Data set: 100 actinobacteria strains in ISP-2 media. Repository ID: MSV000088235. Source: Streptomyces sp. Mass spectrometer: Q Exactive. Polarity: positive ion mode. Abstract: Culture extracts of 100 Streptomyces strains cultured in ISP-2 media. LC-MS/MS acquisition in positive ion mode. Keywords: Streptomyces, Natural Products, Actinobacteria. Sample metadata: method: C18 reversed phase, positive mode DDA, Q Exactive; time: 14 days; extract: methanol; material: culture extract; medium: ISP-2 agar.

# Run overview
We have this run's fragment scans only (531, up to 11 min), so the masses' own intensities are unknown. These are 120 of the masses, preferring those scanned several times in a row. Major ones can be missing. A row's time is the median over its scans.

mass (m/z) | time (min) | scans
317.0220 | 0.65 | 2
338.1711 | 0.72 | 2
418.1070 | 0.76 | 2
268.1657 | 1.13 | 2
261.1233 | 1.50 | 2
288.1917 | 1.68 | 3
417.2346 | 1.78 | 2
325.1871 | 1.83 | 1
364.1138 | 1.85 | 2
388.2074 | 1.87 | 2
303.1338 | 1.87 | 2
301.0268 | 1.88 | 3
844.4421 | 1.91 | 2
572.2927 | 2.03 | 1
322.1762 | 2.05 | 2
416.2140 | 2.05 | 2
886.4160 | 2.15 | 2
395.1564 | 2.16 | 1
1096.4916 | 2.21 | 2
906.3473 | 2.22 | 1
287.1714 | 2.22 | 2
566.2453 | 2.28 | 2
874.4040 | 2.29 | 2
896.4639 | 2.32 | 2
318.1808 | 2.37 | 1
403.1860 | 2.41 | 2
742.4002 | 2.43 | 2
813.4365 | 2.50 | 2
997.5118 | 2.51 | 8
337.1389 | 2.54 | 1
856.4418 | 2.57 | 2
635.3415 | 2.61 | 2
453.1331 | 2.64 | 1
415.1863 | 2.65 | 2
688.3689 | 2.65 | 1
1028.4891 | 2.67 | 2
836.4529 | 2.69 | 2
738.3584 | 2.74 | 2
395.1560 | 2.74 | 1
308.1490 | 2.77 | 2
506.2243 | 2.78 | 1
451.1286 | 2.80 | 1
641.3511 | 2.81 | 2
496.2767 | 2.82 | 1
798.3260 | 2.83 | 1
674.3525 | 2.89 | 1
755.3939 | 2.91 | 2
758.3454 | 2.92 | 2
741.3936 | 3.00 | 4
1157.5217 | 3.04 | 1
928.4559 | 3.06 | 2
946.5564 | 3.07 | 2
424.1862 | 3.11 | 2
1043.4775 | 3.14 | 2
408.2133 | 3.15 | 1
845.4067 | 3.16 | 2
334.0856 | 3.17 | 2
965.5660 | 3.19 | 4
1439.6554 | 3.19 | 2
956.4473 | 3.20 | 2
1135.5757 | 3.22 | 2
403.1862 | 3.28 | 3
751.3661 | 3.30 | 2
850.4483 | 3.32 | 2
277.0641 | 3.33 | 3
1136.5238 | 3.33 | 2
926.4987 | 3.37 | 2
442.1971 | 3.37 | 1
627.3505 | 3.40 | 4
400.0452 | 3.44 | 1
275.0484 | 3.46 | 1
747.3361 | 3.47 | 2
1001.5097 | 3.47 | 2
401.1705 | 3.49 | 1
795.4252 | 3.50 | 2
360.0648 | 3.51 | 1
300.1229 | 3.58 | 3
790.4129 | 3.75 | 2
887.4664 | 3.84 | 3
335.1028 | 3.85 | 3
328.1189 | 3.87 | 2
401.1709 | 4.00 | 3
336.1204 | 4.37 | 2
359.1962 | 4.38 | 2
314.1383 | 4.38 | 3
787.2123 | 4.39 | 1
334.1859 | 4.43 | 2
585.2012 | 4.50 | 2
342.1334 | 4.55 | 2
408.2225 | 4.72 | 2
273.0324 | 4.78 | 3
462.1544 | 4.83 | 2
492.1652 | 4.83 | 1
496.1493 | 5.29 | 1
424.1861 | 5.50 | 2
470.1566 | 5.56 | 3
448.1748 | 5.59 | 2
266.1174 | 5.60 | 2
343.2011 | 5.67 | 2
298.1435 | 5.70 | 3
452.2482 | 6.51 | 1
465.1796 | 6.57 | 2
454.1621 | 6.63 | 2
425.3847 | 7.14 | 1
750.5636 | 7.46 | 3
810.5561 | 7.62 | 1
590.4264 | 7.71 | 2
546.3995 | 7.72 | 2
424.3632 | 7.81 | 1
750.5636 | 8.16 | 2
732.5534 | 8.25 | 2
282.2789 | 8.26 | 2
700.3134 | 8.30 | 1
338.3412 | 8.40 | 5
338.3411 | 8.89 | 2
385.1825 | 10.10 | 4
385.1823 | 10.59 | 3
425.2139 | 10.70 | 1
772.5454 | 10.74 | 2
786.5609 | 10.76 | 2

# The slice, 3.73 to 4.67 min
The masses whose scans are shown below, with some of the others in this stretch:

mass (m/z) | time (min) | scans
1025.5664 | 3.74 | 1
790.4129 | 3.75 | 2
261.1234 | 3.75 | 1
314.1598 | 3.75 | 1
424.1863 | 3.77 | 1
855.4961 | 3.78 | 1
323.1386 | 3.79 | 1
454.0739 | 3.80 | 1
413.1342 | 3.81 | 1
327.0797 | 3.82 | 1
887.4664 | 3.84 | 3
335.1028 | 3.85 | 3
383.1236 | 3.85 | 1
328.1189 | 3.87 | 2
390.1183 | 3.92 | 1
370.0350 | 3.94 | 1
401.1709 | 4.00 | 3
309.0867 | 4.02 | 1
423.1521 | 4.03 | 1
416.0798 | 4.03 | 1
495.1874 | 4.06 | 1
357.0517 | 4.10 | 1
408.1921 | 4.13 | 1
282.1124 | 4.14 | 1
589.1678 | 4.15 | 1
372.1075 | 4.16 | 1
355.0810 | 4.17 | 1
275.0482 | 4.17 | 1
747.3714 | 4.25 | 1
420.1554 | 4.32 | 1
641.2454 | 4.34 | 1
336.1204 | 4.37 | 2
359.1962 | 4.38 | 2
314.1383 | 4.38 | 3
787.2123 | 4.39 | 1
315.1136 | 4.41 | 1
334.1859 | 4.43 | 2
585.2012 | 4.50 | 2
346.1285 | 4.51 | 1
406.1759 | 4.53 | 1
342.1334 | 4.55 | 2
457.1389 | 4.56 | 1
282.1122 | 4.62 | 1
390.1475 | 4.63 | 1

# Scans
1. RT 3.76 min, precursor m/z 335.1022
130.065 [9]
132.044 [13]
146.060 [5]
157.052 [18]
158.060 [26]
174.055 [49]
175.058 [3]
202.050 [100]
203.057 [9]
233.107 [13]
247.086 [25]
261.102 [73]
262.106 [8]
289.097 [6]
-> Ion C19H15N2O4+, likely [M+H]+ of C19H14N2O4; structure open. Confidence 0.96.
Possible structures for C19H14N2O4 [M+H]+ (probability): 3-[2-(1H-indol-3-yloxy)-2-oxoethyl]indole-3-carboxylic acid, O=C(CC1(C(=O)O)C=Nc2ccccc21)Oc1c[nH]c2ccccc12 (0.10); bis(1H-indol-3-yl) propanedioate, O=C(CC(=O)Oc1c[nH]c2ccccc12)Oc1c[nH]c2ccccc12 (0.07); none of these (0.83)
Annotated peaks: 130.065 C9H8N+; 132.044 C8H6NO+; 146.060 C9H8NO+; 157.052 C10H7NO+•; 158.060 C10H8NO+; 174.055 C10H8NO2+; 202.050 C11H8NO3+; 233.107 C16H13N2+; 247.086 C16H11N2O+ loss of C3H4O3; 261.102 C17H13N2O+ loss of C2H2O3; 289.097 C18H13N2O2+ loss of CH2O2

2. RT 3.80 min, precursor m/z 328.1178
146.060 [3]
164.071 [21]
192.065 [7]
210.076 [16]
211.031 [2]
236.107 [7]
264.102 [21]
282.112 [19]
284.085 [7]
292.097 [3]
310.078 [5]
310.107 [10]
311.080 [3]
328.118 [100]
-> Ion C18H18NO5+, likely [M+H]+ of C18H17NO5; structure open. Confidence 0.98.
Annotated peaks: 146.060 C9H8NO+; 164.071 C9H10NO2+; 192.065 C10H10NO3+; 210.076 C10H12NO4+; 236.107 C16H14NO+ loss of C2H4O4; 264.102 C17H14NO2+ loss of CH2O2 + H2O; 282.112 C17H16NO3+ loss of CH2O2; 292.097 C18H14NO3+ loss of 2 H2O; 310.107 C18H16NO4+ loss of H2O; 328.118 C18H18NO5+ precursor

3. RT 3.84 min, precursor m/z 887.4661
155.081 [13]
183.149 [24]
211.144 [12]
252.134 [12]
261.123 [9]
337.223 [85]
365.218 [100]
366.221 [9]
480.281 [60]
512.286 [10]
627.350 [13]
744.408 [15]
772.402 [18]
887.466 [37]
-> Ion C46H63N8O10+, likely [M+H]+ of C46H62N8O10; structure open. Confidence 0.78. Likely class: Carboxylic acids and derivatives.
Annotated peaks: 155.081 C7H11N2O2+; 183.149 C10H19N2O+; 211.144 C11H19N2O2+; 252.134 C12H18N3O3+; 261.123 C14H17N2O3+; 887.466 C46H63N8O10+ precursor

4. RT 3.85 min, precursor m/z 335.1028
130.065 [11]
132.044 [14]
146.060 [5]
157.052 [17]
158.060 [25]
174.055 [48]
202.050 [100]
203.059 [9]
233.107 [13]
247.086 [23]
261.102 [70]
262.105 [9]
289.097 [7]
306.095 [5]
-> Ion C19H15N2O4+, likely [M+H]+ of C19H14N2O4; structure open. Confidence 0.95.
Possible structures for C19H14N2O4 [M+H]+ (probability): 3-[2-(1H-indol-3-yloxy)-2-oxoethyl]indole-3-carboxylic acid, O=C(CC1(C(=O)O)C=Nc2ccccc21)Oc1c[nH]c2ccccc12 (0.10); bis(1H-indol-3-yl) propanedioate, O=C(CC(=O)Oc1c[nH]c2ccccc12)Oc1c[nH]c2ccccc12 (0.07); none of these (0.83)
Annotated peaks: 130.065 C9H8N+; 132.044 C8H6NO+; 146.060 C9H8NO+; 157.052 C10H7NO+•; 158.060 C10H8NO+; 174.055 C10H8NO2+; 202.050 C11H8NO3+; 233.107 C16H13N2+; 247.086 C16H11N2O+ loss of C3H4O3; 261.102 C17H13N2O+ loss of C2H2O3; 289.097 C18H13N2O2+ loss of CH2O2

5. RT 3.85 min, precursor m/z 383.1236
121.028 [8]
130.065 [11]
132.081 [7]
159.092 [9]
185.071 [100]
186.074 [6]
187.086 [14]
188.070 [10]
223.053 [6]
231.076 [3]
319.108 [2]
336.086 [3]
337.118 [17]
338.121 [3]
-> Ion C20H19N2O6+, likely [M+H]+ of C20H18N2O6; structure open. Confidence 0.76.
Annotated peaks: 121.028 C7H5O2+; 130.065 C9H8N+; 132.081 C9H10N+; 159.092 C10H11N2+; 185.071 C11H9N2O+; 187.086 C11H11N2O+; 188.070 C11H10NO2+; 337.118 C19H17N2O4+ loss of CH2O2

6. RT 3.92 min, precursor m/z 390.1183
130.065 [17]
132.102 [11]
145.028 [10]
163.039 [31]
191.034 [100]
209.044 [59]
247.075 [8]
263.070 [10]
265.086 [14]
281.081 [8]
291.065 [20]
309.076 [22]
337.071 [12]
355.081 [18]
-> The ion is C19H20NO8+. Confidence 0.99.
Annotated peaks: 145.028 C9H5O2+; 163.039 C9H7O3+; 191.034 C10H7O4+; 209.044 C10H9O5+; 247.075 C17H11O2+; 263.070 C17H11O3+; 265.086 C17H13O3+; 281.081 C17H13O4+; 291.065 C18H11O4+; 309.076 C18H13O5+; 337.071 C19H13O6+ loss of 2 H2O + NH3; 355.081 C19H15O7+ loss of H2O + NH3

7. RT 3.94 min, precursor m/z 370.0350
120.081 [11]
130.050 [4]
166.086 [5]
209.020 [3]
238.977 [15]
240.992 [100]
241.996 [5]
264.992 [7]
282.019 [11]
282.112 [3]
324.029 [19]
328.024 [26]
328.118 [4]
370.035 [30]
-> Precursor loses C2H2O to 328.024, CH2O2 to 324.029, C5H7NO3 to 240.992. Fragments with one fitting formula: 120.081 C8H10N+. Formula candidates: C15H14Cl2N3O4+, score 0.24; C13H12N3O8S+, score 0.18; C13H14N3O6P2+, score 0.15. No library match.

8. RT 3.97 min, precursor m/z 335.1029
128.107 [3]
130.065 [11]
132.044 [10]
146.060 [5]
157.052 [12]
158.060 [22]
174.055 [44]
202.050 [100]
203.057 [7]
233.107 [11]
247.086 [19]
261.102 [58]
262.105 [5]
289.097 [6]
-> Ion C19H15N2O4+, likely [M+H]+ of C19H14N2O4; structure open. Confidence 0.96.
Possible structures for C19H14N2O4 [M+H]+ (probability): 3-[2-(1H-indol-3-yloxy)-2-oxoethyl]indole-3-carboxylic acid, O=C(CC1(C(=O)O)C=Nc2ccccc21)Oc1c[nH]c2ccccc12 (0.10); bis(1H-indol-3-yl) propanedioate, O=C(CC(=O)Oc1c[nH]c2ccccc12)Oc1c[nH]c2ccccc12 (0.07); none of these (0.83)
Annotated peaks: 130.065 C9H8N+; 132.044 C8H6NO+; 146.060 C9H8NO+; 157.052 C10H7NO+•; 158.060 C10H8NO+; 174.055 C10H8NO2+; 202.050 C11H8NO3+; 233.107 C16H13N2+; 247.086 C16H11N2O+ loss of C3H4O3; 261.102 C17H13N2O+ loss of C2H2O3; 289.097 C18H13N2O2+ loss of CH2O2

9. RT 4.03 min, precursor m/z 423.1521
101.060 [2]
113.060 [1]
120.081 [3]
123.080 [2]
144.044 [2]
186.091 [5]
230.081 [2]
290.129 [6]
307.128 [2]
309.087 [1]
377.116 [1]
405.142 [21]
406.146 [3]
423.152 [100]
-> Precursor loses H2O to 405.142. Formula candidates: C21H24N2NaO6+, score 0.61. Top candidate: [M+Na]+ of C21H24N2O6. If C21H24N2NaO6+: assigned ions: 405.142 C21H22N2NaO5+, 309.087 C17H13N2O4+, 307.128 C15H19N2O5+, 230.081 C13H12NO3+, 186.091 C12H12NO+, 144.044 C9H6NO+, 123.080 C8H11O+, 120.081 C8H10N+, 113.060 C6H9O2+, 101.060 C5H9O2+. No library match.

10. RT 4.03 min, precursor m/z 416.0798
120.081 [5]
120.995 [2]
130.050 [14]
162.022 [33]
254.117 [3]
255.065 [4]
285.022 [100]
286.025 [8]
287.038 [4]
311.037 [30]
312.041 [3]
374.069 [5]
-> Formula candidates: C20H18NO7S+, score 0.82. If C20H18NO7S+: peaks explained: 374.069 C18H16NO6S+, 311.037 C17H11O4S+, 287.038 C15H11O4S+, 285.022 C15H9O4S+, 255.065 C15H11O4+, 162.022 C5H8NO3S+, 130.050 C5H8NO3+, 120.081 C8H10N+. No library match.

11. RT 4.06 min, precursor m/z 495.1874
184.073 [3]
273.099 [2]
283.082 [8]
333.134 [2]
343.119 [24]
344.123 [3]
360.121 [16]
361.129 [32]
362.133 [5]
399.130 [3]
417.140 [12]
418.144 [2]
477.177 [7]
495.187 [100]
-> Precursor loses H2O to 477.177, C6H6 to 417.140. Formula candidates: C25H27N4O7+, score 0.44. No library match.

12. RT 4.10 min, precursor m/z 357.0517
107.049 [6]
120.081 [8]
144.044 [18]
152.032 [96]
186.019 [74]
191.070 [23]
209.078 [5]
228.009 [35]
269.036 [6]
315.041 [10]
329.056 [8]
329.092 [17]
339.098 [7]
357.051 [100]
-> Precursor loses C2H2O to 315.041, C5H7NO3 to 228.009. Fragments with one fitting formula: 120.081 C8H10N+. No formula scored well. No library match.

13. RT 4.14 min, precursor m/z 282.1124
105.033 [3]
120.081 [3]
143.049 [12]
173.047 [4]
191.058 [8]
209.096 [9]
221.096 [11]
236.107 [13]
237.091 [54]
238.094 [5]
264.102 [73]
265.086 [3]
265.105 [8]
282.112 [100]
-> Ion C17H16NO3+, likely [M+H]+ of C17H15NO3; structure open. Confidence 0.95.
Annotated peaks: 105.033 C7H5O+; 120.081 C8H10N+; 143.049 C10H7O+; 191.058 C10H9NO3+•; 209.096 C15H13O+ loss of C2H3NO2; 221.096 C16H13O+ loss of CH3NO2; 236.107 C16H14NO+ loss of CH2O2; 237.091 C16H13O2+ loss of CH3NO; 264.102 C17H14NO2+ loss of H2O; 265.086 C17H13O3+ loss of NH3; 282.112 C17H16NO3+ precursor

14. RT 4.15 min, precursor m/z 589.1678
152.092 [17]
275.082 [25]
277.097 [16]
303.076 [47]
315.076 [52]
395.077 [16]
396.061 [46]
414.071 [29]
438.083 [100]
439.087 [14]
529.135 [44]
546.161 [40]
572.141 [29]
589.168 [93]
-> Tentative composition C23H30N6NaO9S+. Confidence 0.59.
Annotated peaks: 152.092 C5H14NO4+; 529.135 C22H26N4NaO8S+ loss of CH4N2O; 546.161 C22H29N5NaO8S+ loss of HNCO; 572.141 C23H27N5NaO9S+ loss of NH3; 589.168 C23H30N6NaO9S+ precursor

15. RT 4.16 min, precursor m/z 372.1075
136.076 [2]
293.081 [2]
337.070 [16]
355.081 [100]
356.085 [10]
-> Tentative composition C19H18NO7+. Confidence 0.83.
Annotated peaks: 337.070 C19H13O6+ loss of H2O + NH3; 355.081 C19H15O7+ loss of NH3

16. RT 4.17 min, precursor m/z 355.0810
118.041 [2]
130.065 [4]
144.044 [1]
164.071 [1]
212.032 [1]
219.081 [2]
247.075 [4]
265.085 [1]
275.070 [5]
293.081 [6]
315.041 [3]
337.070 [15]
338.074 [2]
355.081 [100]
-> Tentative composition C19H15O7+. Confidence 0.67.
Annotated peaks: 118.041 C8H6O+•; 219.081 C16H11O+; 247.075 C17H11O2+; 265.085 C17H13O3+ loss of C2H2O4; 275.070 C18H11O3+ loss of CH4O4; 293.081 C18H13O4+ loss of CH2O3; 337.070 C19H13O6+ loss of H2O; 355.081 C19H15O7+ precursor

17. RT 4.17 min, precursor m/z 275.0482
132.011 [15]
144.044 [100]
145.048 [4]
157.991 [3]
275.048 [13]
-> Ion C13H11N2O3S+, likely [M+H]+ of C13H10N2O3S; structure open. Confidence 0.98.
Possible structures for C13H10N2O3S [M+H]+ (probability): Indolokine A4, O=C(C1=NC(C(=O)O)CS1)c1c[nH]c2ccccc12 (0.49); none of these (0.51)
Annotated peaks: 132.011 C4H6NO2S+; 144.044 C9H6NO+; 275.048 C13H11N2O3S+ precursor

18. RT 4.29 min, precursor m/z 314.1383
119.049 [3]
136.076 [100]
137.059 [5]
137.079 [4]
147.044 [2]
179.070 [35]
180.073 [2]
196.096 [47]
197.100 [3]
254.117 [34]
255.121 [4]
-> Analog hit: a known compound | O=C(Cc1ccccc1)NC(Cc1ccc(O)cc1)C(=O)O | [M+H]+ | delta +14.0157 | +CH2. So [M+H]+ of C18H19NO4. The scaffold is a hypothesis.
Annotated peaks: 119.049 C8H7O+; 136.076 C8H10NO+; 137.059 C8H9O2+; 147.044 C9H7O2+; 179.070 C10H11O3+; 196.096 C10H14NO3+; 254.117 C16H16NO2+ loss of C2H4O2

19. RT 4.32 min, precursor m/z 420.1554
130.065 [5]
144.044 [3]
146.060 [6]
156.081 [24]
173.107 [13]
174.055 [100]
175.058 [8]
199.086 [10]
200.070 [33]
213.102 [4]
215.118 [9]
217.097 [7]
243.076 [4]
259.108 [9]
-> Ion C23H22N3O5+, likely [M+H]+ of C23H21N3O5; structure open. Confidence 0.99.
Annotated peaks: 130.065 C9H8N+; 146.060 C9H8NO+; 156.081 C11H10N+; 173.107 C11H13N2+; 174.055 C10H8NO2+; 199.086 C12H11N2O+; 200.070 C12H10NO2+; 215.118 C13H15N2O+; 217.097 C12H13N2O2+; 243.076 C13H11N2O3+; 259.108 C14H15N2O3+

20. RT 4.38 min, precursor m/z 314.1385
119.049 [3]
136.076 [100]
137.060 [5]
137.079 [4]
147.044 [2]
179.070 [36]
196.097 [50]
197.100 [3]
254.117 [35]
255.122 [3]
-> The ion is C18H20NO4+. Confidence 1.00. Likely class: Carboxylic acids and derivatives.
Annotated peaks: 136.076 C8H10NO+; 137.060 C8H9O2+; 179.070 C10H11O3+; 196.097 C10H14NO3+; 254.117 C16H16NO2+ loss of C2H4O2

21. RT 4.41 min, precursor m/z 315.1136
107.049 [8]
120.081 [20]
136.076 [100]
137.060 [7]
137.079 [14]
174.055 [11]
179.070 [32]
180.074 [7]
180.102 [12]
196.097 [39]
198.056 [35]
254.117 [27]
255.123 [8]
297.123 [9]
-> Ion C17H16FN2O3+, likely [M+H]+ of C17H15FN2O3; structure open. Confidence 0.70.
Annotated peaks: 107.049 C7H7O+; 120.081 C8H10N+; 136.076 C8H10NO+; 137.060 C8H9O2+; 174.055 C10H8NO2+; 179.070 C10H11O3+; 254.117 C16H16NO2+ loss of CFNO

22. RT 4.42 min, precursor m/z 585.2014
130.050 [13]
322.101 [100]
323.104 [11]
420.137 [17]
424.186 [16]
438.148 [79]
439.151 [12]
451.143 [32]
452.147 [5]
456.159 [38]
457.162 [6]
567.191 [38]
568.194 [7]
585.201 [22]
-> Tentative composition C28H33N4O8S+. A better scan would help confirm this. Confidence 0.78.
Annotated peaks: 130.050 C5H8NO3+; 322.101 C18H16N3OS+; 420.137 C23H22N3O3S+; 438.148 C23H24N3O4S+; 456.159 C23H26N3O5S+; 567.191 C28H31N4O7S+ loss of H2O; 585.201 C28H33N4O8S+ precursor

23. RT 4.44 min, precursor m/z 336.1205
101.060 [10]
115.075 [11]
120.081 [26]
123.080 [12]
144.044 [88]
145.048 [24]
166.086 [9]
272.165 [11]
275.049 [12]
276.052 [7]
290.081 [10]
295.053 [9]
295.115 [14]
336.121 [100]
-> Comes out with scan 18, and together they fit one molecule, C18H19NO4, as [M+H]+ there and [M+Na]+ here. That would make the ion C18H19NNaO4+.
Annotated peaks: 101.060 C5H9O2+; 115.075 C6H11O2+; 120.081 C8H10N+; 123.080 C8H11O+; 144.044 C9H6NO+; 166.086 C9H12NO2+; 336.121 C18H19NNaO4+ precursor

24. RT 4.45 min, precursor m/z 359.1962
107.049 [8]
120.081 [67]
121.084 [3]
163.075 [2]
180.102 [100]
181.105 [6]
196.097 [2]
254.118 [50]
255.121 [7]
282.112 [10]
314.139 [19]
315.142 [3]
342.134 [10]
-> Tentative composition C20H27N2O4+. Confidence 0.81.
Annotated peaks: 107.049 C7H7O+; 120.081 C8H10N+; 180.102 C10H14NO2+; 254.118 C16H16NO2+; 282.112 C17H16NO3+; 314.139 C18H20NO4+ loss of C2H7N

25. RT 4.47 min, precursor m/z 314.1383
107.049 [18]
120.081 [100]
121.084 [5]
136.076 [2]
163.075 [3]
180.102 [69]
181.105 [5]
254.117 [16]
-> The ion is C18H20NO4+. Confidence 1.00. Likely class: Carboxylic acids and derivatives.
Annotated peaks: 107.049 C7H7O+; 120.081 C8H10N+; 180.102 C10H14NO2+; 254.117 C16H16NO2+ loss of C2H4O2

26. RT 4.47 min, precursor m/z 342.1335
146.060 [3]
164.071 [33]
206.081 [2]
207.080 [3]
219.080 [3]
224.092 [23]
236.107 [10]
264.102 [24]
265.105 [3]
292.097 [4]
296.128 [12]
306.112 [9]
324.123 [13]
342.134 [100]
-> Ion C19H20NO5+, likely [M+H]+ of C19H19NO5; structure open. Confidence 0.96.
Annotated peaks: 146.060 C9H8NO+; 164.071 C9H10NO2+; 206.081 C11H12NO3+; 207.080 C15H11O+; 219.080 C16H11O+; 224.092 C11H14NO4+; 236.107 C16H14NO+; 264.102 C17H14NO2+ loss of C2H6O3; 292.097 C18H14NO3+; 296.128 C18H18NO3+ loss of CH2O2; 306.112 C19H16NO3+ loss of 2 H2O; 324.123 C19H18NO4+ loss of H2O; 342.134 C19H20NO5+ precursor

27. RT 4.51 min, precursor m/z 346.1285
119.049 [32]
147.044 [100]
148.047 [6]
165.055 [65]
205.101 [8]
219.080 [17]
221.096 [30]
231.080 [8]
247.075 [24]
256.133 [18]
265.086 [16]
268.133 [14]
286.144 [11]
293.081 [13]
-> The ion is C18H20NO6+. Confidence 1.00.
Annotated peaks: 119.049 C8H7O+; 147.044 C9H7O2+; 165.055 C9H9O3+; 205.101 C16H13+; 219.080 C16H11O+; 221.096 C16H13O+; 231.080 C17H11O+; 247.075 C17H11O2+; 256.133 C16H18NO2+ loss of C2H2O4; 265.086 C17H13O3+; 268.133 C17H18NO2+ loss of CH2O4; 293.081 C18H13O4+ loss of 2 H2O + NH3

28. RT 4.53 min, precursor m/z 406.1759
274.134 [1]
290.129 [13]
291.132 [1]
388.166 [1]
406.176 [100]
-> Ion C23H24N3O4+, likely [M+H]+ of C23H23N3O4; structure open. Confidence 0.71.
Annotated peaks: 274.134 C18H16N3+; 290.129 C18H16N3O+; 388.166 C23H22N3O3+ loss of H2O; 406.176 C23H24N3O4+ precursor

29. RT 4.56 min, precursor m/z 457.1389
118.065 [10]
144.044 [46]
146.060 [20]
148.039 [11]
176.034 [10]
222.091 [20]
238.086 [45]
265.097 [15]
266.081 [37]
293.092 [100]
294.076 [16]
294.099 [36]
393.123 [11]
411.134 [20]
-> Ion C26H21N2O6+, likely [M+H]+ of C26H20N2O6; structure open. Confidence 0.92.
Annotated peaks: 118.065 C8H8N+; 144.044 C9H6NO+; 146.060 C9H8NO+; 148.039 C8H6NO2+; 176.034 C9H6NO3+; 222.091 C15H12NO+; 238.086 C15H12NO2+; 265.097 C16H13N2O2+; 266.081 C16H12NO3+; 293.092 C17H13N2O3+; 294.076 C17H12NO4+; 393.123 C25H17N2O3+ loss of CH2O2 + H2O; 411.134 C25H19N2O4+ loss of CH2O2

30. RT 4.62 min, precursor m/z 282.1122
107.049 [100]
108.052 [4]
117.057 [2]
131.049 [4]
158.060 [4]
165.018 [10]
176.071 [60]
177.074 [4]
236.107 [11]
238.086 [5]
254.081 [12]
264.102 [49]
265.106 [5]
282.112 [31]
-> The ion is C17H16NO3+. Confidence 0.98.
Annotated peaks: 107.049 C7H7O+; 131.049 C9H7O+; 176.071 C10H10NO2+; 236.107 C16H14NO+ loss of CH2O2; 238.086 C15H12NO2+ loss of C2H4O; 254.081 C15H12NO3+ loss of C2H4; 264.102 C17H14NO2+ loss of H2O; 282.112 C17H16NO3+ precursor

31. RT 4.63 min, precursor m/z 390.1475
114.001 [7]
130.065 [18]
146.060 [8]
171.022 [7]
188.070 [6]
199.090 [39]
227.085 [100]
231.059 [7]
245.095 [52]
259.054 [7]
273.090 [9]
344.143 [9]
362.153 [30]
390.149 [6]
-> The ion is C19H24N3O4S+. Confidence 0.97. Likely class: Carboxylic acids and derivatives.
Annotated peaks: 114.001 C4H4NOS+; 130.065 C9H8N+; 146.060 C9H8NO+; 188.070 C11H10NO2+; 199.090 C9H15N2OS+; 231.059 C12H11N2OS+; 259.054 C13H11N2O2S+; 273.090 C11H17N2O4S+; 344.143 C18H22N3O2S+ loss of CH2O2; 362.153 C18H24N3O3S+ loss of CO; 390.149 C19H24N3O4S+ precursor

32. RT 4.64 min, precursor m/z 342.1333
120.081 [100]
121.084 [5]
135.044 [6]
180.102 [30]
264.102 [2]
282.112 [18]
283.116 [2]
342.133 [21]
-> Ion C19H20NO5+, likely [M+H]+ of C19H19NO5; structure open. Confidence 0.77. Likely class: Carboxylic acids and derivatives.
Annotated peaks: 120.081 C8H10N+; 135.044 C8H7O2+; 180.102 C10H14NO2+; 282.112 C17H16NO3+ loss of C2H4O2; 342.133 C19H20NO5+ precursor

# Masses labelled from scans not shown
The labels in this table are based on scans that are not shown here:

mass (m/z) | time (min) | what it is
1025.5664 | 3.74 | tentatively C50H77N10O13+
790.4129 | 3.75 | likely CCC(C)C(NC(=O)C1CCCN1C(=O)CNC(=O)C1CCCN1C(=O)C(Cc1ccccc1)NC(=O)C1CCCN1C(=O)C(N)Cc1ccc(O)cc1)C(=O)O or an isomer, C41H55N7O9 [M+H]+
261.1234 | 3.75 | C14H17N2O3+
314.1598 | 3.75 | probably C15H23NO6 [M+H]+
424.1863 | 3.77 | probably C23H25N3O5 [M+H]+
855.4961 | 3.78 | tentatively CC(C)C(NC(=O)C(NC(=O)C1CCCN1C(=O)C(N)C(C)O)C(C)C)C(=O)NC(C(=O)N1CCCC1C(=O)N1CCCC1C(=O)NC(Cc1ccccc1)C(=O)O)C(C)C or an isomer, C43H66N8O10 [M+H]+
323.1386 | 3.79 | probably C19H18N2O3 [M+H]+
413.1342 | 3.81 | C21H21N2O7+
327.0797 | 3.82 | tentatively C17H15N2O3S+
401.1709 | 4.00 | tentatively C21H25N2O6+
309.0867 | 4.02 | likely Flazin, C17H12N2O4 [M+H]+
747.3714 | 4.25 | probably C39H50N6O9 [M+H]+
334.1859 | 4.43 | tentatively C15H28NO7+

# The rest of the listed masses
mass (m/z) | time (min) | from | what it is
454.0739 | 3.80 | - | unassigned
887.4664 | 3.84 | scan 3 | probably C46H62N8O10 [M+H]+
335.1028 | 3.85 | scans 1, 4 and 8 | probably C19H14N2O4 [M+H]+
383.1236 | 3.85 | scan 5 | probably C20H18N2O6 [M+H]+
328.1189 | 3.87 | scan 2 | probably C18H17NO5 [M+H]+
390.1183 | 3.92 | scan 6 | C19H20NO8+
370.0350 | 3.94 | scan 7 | unassigned
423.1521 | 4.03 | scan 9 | unassigned
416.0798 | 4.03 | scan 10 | unassigned
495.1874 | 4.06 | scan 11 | unassigned
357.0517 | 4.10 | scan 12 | unassigned
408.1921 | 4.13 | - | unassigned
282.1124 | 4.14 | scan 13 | probably C17H15NO3 [M+H]+
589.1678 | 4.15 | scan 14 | tentatively C23H30N6NaO9S+
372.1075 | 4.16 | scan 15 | tentatively C19H18NO7+
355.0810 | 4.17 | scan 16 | tentatively C19H15O7+
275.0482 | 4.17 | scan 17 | probably C13H10N2O3S [M+H]+
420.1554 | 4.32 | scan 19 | probably C23H21N3O5 [M+H]+
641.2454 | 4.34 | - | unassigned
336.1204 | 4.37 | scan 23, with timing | probably [M+Na]+ of the molecule that gives 314.1383 (C18H19NO4)
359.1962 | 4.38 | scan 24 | tentatively C20H27N2O4+
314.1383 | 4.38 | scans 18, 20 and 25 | probably C18H19NO4 [M+H]+
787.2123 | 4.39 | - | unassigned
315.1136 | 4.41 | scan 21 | probably C17H15FN2O3 [M+H]+
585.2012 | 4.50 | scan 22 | tentatively C28H33N4O8S+
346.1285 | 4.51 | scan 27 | C18H20NO6+
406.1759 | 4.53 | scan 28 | probably C23H23N3O4 [M+H]+
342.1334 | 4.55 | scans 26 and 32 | probably C19H19NO5 [M+H]+
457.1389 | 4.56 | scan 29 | probably C26H20N2O6 [M+H]+
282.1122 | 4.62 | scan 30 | C17H16NO3+
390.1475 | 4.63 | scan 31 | C19H24N3O4S+

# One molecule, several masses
- At 4.38 min, 2 masses probably come from one molecule, C18H19NO4: 314.1383 [M+H]+ and 336.1204 [M+Na]+.